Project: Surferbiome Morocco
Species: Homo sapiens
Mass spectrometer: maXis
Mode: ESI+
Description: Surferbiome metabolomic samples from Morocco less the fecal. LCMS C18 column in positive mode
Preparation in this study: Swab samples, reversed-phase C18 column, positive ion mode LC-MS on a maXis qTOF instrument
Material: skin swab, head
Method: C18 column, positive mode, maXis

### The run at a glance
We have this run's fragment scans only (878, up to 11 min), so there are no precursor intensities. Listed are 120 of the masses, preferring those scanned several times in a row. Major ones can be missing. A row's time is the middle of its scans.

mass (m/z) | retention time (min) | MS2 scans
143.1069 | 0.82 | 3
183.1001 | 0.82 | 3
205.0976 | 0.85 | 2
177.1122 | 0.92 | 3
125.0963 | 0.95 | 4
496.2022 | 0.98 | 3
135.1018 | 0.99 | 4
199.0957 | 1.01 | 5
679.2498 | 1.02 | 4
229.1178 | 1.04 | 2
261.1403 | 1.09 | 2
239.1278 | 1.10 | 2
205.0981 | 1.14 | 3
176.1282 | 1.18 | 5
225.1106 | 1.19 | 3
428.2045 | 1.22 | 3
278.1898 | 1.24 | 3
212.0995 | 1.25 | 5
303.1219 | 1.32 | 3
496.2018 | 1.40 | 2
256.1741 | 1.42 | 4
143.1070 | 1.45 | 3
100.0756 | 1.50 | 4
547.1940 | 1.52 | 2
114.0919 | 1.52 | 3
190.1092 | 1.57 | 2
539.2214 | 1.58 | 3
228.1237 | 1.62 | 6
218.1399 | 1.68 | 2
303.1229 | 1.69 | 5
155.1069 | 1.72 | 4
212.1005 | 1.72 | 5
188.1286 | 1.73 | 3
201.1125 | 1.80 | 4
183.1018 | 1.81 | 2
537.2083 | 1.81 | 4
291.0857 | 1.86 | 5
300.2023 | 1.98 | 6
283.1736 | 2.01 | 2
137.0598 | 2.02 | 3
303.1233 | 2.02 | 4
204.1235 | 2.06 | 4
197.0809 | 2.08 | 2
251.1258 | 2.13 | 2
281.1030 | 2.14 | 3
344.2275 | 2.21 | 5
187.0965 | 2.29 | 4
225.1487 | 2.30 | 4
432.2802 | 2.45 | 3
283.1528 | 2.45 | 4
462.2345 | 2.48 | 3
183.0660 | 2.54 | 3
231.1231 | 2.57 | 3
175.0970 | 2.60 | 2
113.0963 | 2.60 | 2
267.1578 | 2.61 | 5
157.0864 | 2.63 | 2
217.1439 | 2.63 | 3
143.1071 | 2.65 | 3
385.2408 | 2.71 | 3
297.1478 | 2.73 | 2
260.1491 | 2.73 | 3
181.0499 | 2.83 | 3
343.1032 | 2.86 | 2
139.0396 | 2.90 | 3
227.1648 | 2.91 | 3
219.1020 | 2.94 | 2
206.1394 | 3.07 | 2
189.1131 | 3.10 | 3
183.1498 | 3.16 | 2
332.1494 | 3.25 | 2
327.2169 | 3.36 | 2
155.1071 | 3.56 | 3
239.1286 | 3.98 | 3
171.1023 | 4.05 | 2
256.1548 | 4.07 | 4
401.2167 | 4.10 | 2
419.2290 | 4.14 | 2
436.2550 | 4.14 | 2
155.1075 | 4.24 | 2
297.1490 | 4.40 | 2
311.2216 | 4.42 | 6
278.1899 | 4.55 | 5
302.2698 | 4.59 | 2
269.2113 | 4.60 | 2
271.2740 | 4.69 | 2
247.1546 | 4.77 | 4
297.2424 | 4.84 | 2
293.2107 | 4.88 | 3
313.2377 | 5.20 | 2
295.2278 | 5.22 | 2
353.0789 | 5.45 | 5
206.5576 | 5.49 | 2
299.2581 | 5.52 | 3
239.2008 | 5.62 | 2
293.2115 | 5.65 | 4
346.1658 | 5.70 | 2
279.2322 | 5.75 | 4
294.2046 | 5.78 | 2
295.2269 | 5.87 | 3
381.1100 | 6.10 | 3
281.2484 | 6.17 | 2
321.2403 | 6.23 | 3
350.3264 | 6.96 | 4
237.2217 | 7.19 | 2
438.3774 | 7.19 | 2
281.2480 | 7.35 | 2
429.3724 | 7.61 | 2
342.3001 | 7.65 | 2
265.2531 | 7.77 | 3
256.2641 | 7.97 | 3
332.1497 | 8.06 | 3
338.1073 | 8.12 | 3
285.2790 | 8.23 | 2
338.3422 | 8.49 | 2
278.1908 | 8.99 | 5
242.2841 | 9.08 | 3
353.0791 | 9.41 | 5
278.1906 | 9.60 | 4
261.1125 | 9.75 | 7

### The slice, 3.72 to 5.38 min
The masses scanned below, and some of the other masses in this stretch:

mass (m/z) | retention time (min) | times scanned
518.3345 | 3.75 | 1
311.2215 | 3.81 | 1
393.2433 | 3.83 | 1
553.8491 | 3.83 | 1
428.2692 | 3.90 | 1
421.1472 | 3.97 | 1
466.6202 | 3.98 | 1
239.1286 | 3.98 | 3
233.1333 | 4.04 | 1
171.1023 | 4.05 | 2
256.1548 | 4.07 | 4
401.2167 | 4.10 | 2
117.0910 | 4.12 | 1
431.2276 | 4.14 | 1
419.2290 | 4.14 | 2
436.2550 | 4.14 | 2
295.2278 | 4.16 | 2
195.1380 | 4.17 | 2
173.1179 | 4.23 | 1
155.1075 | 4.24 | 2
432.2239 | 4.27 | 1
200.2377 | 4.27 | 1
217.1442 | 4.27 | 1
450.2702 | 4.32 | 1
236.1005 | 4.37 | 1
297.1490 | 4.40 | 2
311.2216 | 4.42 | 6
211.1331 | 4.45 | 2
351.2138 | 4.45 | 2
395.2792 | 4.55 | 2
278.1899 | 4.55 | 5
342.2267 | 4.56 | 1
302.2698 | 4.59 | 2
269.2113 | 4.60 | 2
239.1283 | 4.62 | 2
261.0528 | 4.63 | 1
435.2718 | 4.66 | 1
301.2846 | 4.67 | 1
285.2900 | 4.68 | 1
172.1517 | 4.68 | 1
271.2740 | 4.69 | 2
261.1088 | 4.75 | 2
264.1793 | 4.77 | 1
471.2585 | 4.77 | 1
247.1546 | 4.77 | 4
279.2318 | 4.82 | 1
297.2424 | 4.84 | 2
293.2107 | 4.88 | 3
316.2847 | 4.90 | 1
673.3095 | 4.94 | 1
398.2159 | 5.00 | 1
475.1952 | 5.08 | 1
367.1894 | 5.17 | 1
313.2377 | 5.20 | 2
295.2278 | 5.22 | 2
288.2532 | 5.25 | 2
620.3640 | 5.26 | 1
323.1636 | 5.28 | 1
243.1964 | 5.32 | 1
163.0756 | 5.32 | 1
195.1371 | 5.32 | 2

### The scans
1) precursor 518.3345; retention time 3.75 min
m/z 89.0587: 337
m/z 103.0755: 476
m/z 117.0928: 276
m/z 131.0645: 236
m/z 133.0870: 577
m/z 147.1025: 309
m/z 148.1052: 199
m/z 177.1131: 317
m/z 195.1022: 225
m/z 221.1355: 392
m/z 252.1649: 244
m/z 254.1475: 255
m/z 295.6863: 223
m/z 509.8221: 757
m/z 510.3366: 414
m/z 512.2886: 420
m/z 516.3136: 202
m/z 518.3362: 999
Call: Ion formula probably C26H48NO9+. The call may need more than this one scan.

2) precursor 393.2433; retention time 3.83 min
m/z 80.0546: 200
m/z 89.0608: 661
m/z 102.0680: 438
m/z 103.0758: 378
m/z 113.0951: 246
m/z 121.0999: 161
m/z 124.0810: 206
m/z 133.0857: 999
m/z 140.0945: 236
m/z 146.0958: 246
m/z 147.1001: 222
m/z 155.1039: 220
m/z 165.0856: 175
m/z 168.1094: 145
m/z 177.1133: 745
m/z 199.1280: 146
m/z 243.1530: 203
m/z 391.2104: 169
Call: Low-mass fragments fit 89.0608 C4H9O2+. Commonly read as 89.0608 (polyethylene glycol unit), though other structures fit.

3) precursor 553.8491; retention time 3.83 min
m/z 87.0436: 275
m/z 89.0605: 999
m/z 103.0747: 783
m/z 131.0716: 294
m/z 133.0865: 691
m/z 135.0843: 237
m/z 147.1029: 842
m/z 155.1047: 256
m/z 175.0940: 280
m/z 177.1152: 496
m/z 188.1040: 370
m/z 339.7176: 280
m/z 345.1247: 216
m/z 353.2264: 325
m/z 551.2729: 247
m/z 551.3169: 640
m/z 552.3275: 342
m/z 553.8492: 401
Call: Low-mass fragments fit 89.0605 C4H9O2+, 87.0436 C4H7O2+. Commonly read as 89.0605 (polyethylene glycol unit), though other structures fit.

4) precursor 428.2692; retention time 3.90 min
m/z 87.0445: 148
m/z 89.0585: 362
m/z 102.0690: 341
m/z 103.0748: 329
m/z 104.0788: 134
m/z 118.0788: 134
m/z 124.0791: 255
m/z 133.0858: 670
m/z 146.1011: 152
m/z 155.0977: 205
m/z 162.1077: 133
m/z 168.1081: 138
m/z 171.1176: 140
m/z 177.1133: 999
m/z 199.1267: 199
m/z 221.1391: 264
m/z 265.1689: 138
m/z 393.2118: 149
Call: Low-mass fragments fit 87.0445 C4H7O2+.

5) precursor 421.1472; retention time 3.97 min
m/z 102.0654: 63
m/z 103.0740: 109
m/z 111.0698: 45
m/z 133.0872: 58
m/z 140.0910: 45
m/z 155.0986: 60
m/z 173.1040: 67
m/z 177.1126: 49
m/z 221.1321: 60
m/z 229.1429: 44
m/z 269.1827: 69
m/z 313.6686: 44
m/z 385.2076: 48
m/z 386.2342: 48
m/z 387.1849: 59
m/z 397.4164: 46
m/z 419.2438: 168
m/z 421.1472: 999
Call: Low-mass fragments fit 102.0654 C3H8N3O+.

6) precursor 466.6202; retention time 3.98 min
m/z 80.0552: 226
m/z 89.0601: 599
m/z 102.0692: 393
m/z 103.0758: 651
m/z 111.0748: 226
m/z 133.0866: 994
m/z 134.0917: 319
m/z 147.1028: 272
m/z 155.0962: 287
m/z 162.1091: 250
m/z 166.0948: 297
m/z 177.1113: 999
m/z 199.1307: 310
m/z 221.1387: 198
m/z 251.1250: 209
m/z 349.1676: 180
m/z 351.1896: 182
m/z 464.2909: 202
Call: Low-mass fragments fit 89.0601 C4H9O2+. Commonly read as 89.0601 (polyethylene glycol unit), though other structures fit.

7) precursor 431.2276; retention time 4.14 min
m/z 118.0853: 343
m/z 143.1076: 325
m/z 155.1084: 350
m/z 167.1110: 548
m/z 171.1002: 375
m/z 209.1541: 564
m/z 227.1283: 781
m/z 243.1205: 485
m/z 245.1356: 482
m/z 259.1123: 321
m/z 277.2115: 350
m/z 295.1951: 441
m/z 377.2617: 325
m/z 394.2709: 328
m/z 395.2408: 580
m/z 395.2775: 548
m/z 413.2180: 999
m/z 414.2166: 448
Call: Ion formula probably C21H35O9+. This scan alone may not settle the call. Some main peaks are unassigned, so the spectrum may be mixed.

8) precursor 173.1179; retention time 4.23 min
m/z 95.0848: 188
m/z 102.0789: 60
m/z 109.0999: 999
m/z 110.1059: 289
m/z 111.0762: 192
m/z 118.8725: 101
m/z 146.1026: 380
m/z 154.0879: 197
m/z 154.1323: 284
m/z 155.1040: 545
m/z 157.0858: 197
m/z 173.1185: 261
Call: Ion formula probably C9H17O3+. This scan alone may not settle the call.

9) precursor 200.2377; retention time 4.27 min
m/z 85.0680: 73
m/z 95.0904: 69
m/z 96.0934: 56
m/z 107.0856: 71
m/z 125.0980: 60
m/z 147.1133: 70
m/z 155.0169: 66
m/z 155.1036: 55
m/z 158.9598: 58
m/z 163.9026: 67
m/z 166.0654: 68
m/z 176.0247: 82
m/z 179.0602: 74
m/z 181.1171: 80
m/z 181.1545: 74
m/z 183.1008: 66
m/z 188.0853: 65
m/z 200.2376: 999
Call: No confident match or formula.

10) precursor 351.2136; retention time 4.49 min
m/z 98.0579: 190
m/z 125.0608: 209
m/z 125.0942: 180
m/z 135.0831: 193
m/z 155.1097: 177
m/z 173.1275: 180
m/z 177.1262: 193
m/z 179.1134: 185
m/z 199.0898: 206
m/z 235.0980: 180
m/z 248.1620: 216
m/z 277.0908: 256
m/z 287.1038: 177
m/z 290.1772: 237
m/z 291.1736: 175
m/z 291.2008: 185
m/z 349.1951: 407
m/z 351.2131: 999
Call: Ion formula probably C18H32NaO5+. This ion alone may not settle the call.

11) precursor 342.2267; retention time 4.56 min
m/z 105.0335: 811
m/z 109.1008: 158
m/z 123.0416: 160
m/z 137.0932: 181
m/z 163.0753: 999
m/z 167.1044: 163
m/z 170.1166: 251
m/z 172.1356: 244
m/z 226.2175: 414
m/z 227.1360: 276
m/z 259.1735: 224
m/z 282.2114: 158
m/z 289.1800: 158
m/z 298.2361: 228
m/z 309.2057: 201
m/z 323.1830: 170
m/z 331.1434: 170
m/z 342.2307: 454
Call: Ion formula probably C18H32NO5+. This scan alone may not settle the call.

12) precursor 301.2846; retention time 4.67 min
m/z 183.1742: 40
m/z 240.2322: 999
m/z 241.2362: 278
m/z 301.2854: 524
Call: Likely formula C17H36N2O2 ([M+H]+, ion C17H37N2O2+). This scan alone may not settle the call.
Structure candidates, most likely first:
  lauramidopropyl dimethylamine oxide, CCCCCCCCCCCC(=O)NCCC[N+](C)(C)[O-] as [M+H]+ (0.27)
  N-[3-(1-hydroxyethylamino)propyl]dodecanamide, CCCCCCCCCCCC(=O)NCCCNC(C)O as [M+H]+ (0.05)
  N-[3-(2-hydroxyethylamino)propyl]dodecanamide, CCCCCCCCCCCC(=O)NCCCNCCO as [M+H]+ (0.04)
  3-(dodecanoylamino)propyl-hydroxy-dimethylazanium, CCCCCCCCCCCC(=O)NCCC[N+](C)(C)O as [M]+ (0.04)
  N-[2-(2-hydroxyethylamino)ethyl]tridecanamide, CCCCCCCCCCCCC(=O)NCCNCCO as [M+H]+ (0.03)
  none of these (0.57)
Peaks:
  301.2854 precursor
  240.2322 C15H30NO+ (loss of C2H7NO)

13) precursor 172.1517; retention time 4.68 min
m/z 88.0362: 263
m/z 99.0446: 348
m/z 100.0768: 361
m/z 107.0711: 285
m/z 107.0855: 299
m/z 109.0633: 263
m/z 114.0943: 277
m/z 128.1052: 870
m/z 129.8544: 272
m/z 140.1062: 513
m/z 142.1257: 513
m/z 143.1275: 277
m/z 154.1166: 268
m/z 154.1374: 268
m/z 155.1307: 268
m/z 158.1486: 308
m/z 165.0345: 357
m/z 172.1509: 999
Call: No annotation.

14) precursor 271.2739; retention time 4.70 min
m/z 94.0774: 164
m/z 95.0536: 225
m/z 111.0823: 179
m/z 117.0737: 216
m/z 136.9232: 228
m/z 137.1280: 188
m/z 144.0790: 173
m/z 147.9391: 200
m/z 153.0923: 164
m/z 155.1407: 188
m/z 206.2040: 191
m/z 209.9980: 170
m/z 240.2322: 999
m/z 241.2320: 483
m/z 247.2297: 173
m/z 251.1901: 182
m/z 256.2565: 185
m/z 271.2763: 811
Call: Ion formula probably C16H35N2O+. This scan alone may not settle the call. Some main peaks are unassigned, so the spectrum may be mixed.

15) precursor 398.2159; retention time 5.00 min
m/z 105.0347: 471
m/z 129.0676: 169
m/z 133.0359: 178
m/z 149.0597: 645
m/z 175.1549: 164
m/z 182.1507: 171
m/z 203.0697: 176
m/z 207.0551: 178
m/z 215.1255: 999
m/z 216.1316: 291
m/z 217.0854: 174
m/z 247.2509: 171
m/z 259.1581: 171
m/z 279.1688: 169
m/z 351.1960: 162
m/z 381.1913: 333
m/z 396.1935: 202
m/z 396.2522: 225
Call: Ion formula probably C20H32NO7+. This scan alone may not settle the call.

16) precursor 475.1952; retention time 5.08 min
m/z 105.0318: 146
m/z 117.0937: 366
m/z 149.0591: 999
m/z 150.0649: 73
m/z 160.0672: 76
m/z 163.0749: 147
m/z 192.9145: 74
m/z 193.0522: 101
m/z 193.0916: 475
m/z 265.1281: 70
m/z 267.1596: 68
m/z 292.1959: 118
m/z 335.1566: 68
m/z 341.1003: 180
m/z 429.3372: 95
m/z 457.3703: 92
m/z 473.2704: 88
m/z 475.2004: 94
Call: Ion formula probably C25H31O9+. This scan alone may not settle the call.

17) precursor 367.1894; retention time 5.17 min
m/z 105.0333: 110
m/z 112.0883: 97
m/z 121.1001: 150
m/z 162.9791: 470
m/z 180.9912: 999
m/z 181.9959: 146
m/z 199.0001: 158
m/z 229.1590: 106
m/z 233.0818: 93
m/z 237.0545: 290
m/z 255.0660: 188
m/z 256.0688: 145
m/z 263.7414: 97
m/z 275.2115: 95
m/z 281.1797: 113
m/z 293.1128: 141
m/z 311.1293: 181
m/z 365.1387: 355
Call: Likely formula C16H31O7P ([M+H]+, ion C16H32O7P+). Class: Organic phosphonic acids and derivatives. This scan alone may not settle the call.
Peaks:
  311.1293 C12H24O7P+ (loss of C4H8)
  281.1797 C16H25O4+
  255.0660 C8H16O7P+ (loss of C8H16)
  237.0545 C8H14O6P+ (loss of C8H18O)
  233.0818 C6H18O7P+ (loss of C10H14)
  199.0001 C4H8O7P+ (loss of C12H24)
  180.9912 C4H6O6P+ (loss of C12H26O)
  162.9791 C4H4O5P+
  105.0333 C7H5O+

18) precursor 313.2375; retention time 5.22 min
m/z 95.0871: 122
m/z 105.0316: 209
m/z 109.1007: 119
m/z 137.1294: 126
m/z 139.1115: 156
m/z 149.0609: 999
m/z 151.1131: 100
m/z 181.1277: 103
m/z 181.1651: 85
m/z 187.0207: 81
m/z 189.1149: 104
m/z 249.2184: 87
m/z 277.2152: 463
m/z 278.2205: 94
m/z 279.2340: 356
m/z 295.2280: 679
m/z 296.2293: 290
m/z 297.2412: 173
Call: The ion is C18H33O4+. This scan alone may not settle the call.
Peaks:
  295.2280 C18H31O3+ (loss of H2O)
  189.1149 C9H17O4+ (loss of C9H16)
  151.1131 C10H15O+ (loss of C8H18O3)
  149.0609 C9H9O2+
  139.1115 C9H15O+ (loss of C9H18O3)
  109.1007 C8H13+
  95.0871 C7H11+

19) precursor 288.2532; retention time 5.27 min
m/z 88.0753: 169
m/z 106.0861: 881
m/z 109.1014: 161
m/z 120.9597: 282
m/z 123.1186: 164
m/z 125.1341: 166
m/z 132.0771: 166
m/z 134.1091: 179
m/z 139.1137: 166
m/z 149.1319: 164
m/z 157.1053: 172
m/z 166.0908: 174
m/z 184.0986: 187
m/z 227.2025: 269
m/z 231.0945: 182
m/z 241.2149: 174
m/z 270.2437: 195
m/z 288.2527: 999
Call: [M+H]+ of C16H33NO3; a weak lead is Lauryl diethanolamide, CCCCCCCCCCCC(=O)N(CCO)CCO or something close to it.

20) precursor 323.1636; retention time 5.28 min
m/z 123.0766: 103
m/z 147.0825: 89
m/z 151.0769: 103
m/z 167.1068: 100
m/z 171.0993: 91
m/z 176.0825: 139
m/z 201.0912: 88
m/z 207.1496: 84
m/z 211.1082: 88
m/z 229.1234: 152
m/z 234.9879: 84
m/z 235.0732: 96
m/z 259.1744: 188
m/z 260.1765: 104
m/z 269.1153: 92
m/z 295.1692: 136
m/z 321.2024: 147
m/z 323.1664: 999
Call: Ion formula probably C16H23N2O5+. The call may need more than this one scan.
Peaks:
  323.1664 precursor
  295.1692 C15H23N2O4+ (loss of CO)
  269.1153 C12H17N2O5+ (loss of C4H6)
  235.0732 C11H11N2O4+ (loss of C5H12O)
  229.1234 C15H17O2+ (loss of CH6N2O3)
  211.1082 C10H15N2O3+ (loss of C6H8O2)
  207.1496 C12H19N2O+ (loss of C4H4O4)
  201.0912 C13H13O2+ (loss of C3H10N2O3)
  167.1068 C10H15O2+ (loss of C6H8N2O3)
  151.0769 C9H11O2+ (loss of C7H12N2O3)
  147.0825 C10H11O+ (loss of C6H12N2O4)
  123.0766 C3H11N2O3+

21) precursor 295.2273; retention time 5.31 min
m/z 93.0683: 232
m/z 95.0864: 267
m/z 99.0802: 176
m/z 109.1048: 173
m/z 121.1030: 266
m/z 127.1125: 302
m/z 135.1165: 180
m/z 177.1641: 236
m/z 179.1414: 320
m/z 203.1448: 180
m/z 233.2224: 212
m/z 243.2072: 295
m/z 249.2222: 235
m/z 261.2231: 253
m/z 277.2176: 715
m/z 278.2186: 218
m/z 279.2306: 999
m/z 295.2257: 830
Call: Losses from the precursor: H2O to 277.2176, CH2O2 to 249.2222. Low-mass fragments fit 121.1030 C9H13+.

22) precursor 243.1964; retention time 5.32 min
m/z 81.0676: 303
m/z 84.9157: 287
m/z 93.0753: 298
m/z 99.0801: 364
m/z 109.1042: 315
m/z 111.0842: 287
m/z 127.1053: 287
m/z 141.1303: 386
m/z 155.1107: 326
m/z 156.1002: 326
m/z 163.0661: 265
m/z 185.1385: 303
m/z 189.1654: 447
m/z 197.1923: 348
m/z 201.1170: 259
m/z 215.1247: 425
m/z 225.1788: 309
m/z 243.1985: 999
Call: Ion formula probably C14H27O3+. Some main peaks are unassigned, so the spectrum may be mixed.

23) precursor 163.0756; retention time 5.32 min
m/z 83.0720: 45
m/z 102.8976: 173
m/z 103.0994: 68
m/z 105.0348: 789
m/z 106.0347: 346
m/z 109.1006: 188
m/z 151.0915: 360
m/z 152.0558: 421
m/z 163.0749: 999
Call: The ion is C10H11O2+. This scan alone may not settle the call.

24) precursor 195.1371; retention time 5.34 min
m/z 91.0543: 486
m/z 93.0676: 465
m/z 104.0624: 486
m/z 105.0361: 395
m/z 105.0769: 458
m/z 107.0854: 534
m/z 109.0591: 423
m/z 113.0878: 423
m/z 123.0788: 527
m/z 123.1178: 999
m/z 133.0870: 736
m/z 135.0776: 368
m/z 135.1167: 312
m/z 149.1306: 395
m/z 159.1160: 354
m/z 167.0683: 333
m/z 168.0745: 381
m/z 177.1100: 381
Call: Losses from the precursor: 2 H2O to 159.1160, CH2O2 to 149.1306, C2H4O2 to 135.1167.

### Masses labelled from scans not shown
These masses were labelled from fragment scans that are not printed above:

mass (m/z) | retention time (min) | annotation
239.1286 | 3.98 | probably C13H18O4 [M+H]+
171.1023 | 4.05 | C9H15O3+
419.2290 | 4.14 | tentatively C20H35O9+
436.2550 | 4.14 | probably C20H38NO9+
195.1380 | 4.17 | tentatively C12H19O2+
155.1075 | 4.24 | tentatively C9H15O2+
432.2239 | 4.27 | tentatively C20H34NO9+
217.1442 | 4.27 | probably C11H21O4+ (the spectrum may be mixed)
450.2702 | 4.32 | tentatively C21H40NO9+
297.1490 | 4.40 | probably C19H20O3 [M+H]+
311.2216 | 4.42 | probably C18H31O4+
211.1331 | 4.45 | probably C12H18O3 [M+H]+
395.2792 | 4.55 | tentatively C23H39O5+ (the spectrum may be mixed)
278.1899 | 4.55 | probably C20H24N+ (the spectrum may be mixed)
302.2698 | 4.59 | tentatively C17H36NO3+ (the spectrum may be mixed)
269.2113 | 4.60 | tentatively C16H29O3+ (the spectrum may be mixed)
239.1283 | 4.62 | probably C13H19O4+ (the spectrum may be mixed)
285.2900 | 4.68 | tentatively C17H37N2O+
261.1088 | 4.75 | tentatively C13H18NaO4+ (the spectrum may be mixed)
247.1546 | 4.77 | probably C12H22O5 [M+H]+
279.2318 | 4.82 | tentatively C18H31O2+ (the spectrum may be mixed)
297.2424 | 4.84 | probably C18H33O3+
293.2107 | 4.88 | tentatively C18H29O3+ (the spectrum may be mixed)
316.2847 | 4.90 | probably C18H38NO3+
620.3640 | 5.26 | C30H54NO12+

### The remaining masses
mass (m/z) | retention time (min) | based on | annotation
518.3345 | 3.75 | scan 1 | tentatively C26H48NO9+
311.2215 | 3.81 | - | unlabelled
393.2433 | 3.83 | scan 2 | unlabelled
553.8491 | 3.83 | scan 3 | unlabelled
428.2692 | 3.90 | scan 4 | unlabelled
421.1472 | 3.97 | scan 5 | unlabelled
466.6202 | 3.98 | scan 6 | unlabelled
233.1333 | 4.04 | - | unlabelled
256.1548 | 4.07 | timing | probably [M+NH4]+ of the molecule that gives 239.1286 (C13H18O4)
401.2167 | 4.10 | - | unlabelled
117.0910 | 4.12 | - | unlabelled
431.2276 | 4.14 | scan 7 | tentatively C21H35O9+ (the spectrum may be mixed)
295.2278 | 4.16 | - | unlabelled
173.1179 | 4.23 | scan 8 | tentatively C9H17O3+
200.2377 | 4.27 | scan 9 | unlabelled
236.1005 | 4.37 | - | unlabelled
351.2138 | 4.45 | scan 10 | tentatively C18H32NaO5+
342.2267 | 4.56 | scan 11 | tentatively C18H32NO5+
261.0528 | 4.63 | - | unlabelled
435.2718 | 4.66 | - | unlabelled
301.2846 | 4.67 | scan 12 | probably C17H36N2O2 [M+H]+
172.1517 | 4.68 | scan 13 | unlabelled
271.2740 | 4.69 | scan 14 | tentatively C16H35N2O+ (the spectrum may be mixed)
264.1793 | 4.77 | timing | probably [M+NH4]+ of the molecule that gives 247.1546 (C12H22O5)
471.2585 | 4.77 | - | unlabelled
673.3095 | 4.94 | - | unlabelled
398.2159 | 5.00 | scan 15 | tentatively C20H32NO7+
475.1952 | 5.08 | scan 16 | tentatively C25H31O9+
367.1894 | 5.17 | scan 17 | probably C16H31O7P [M+H]+
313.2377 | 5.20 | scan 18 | probably C18H33O4+
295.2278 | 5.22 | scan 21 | unlabelled
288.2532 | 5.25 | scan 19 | tentatively Lauryl diethanolamide or an isomer, C16H33NO3 [M+H]+, usually a lab contaminant
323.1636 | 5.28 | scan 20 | tentatively C16H23N2O5+
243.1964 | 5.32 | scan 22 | tentatively C14H27O3+ (the spectrum may be mixed)
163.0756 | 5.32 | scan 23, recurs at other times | probably C10H11O2+ (perhaps background, or a peak's tail)
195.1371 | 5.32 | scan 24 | unlabelled

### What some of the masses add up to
- At 3.98 min, 2 masses probably come from one molecule, C13H18O4: 239.1286 [M+H]+ and 256.1548 [M+NH4]+.
- At 4.77 min, 2 masses probably come from one molecule, C12H22O5: 247.1546 [M+H]+ and 264.1793 [M+NH4]+.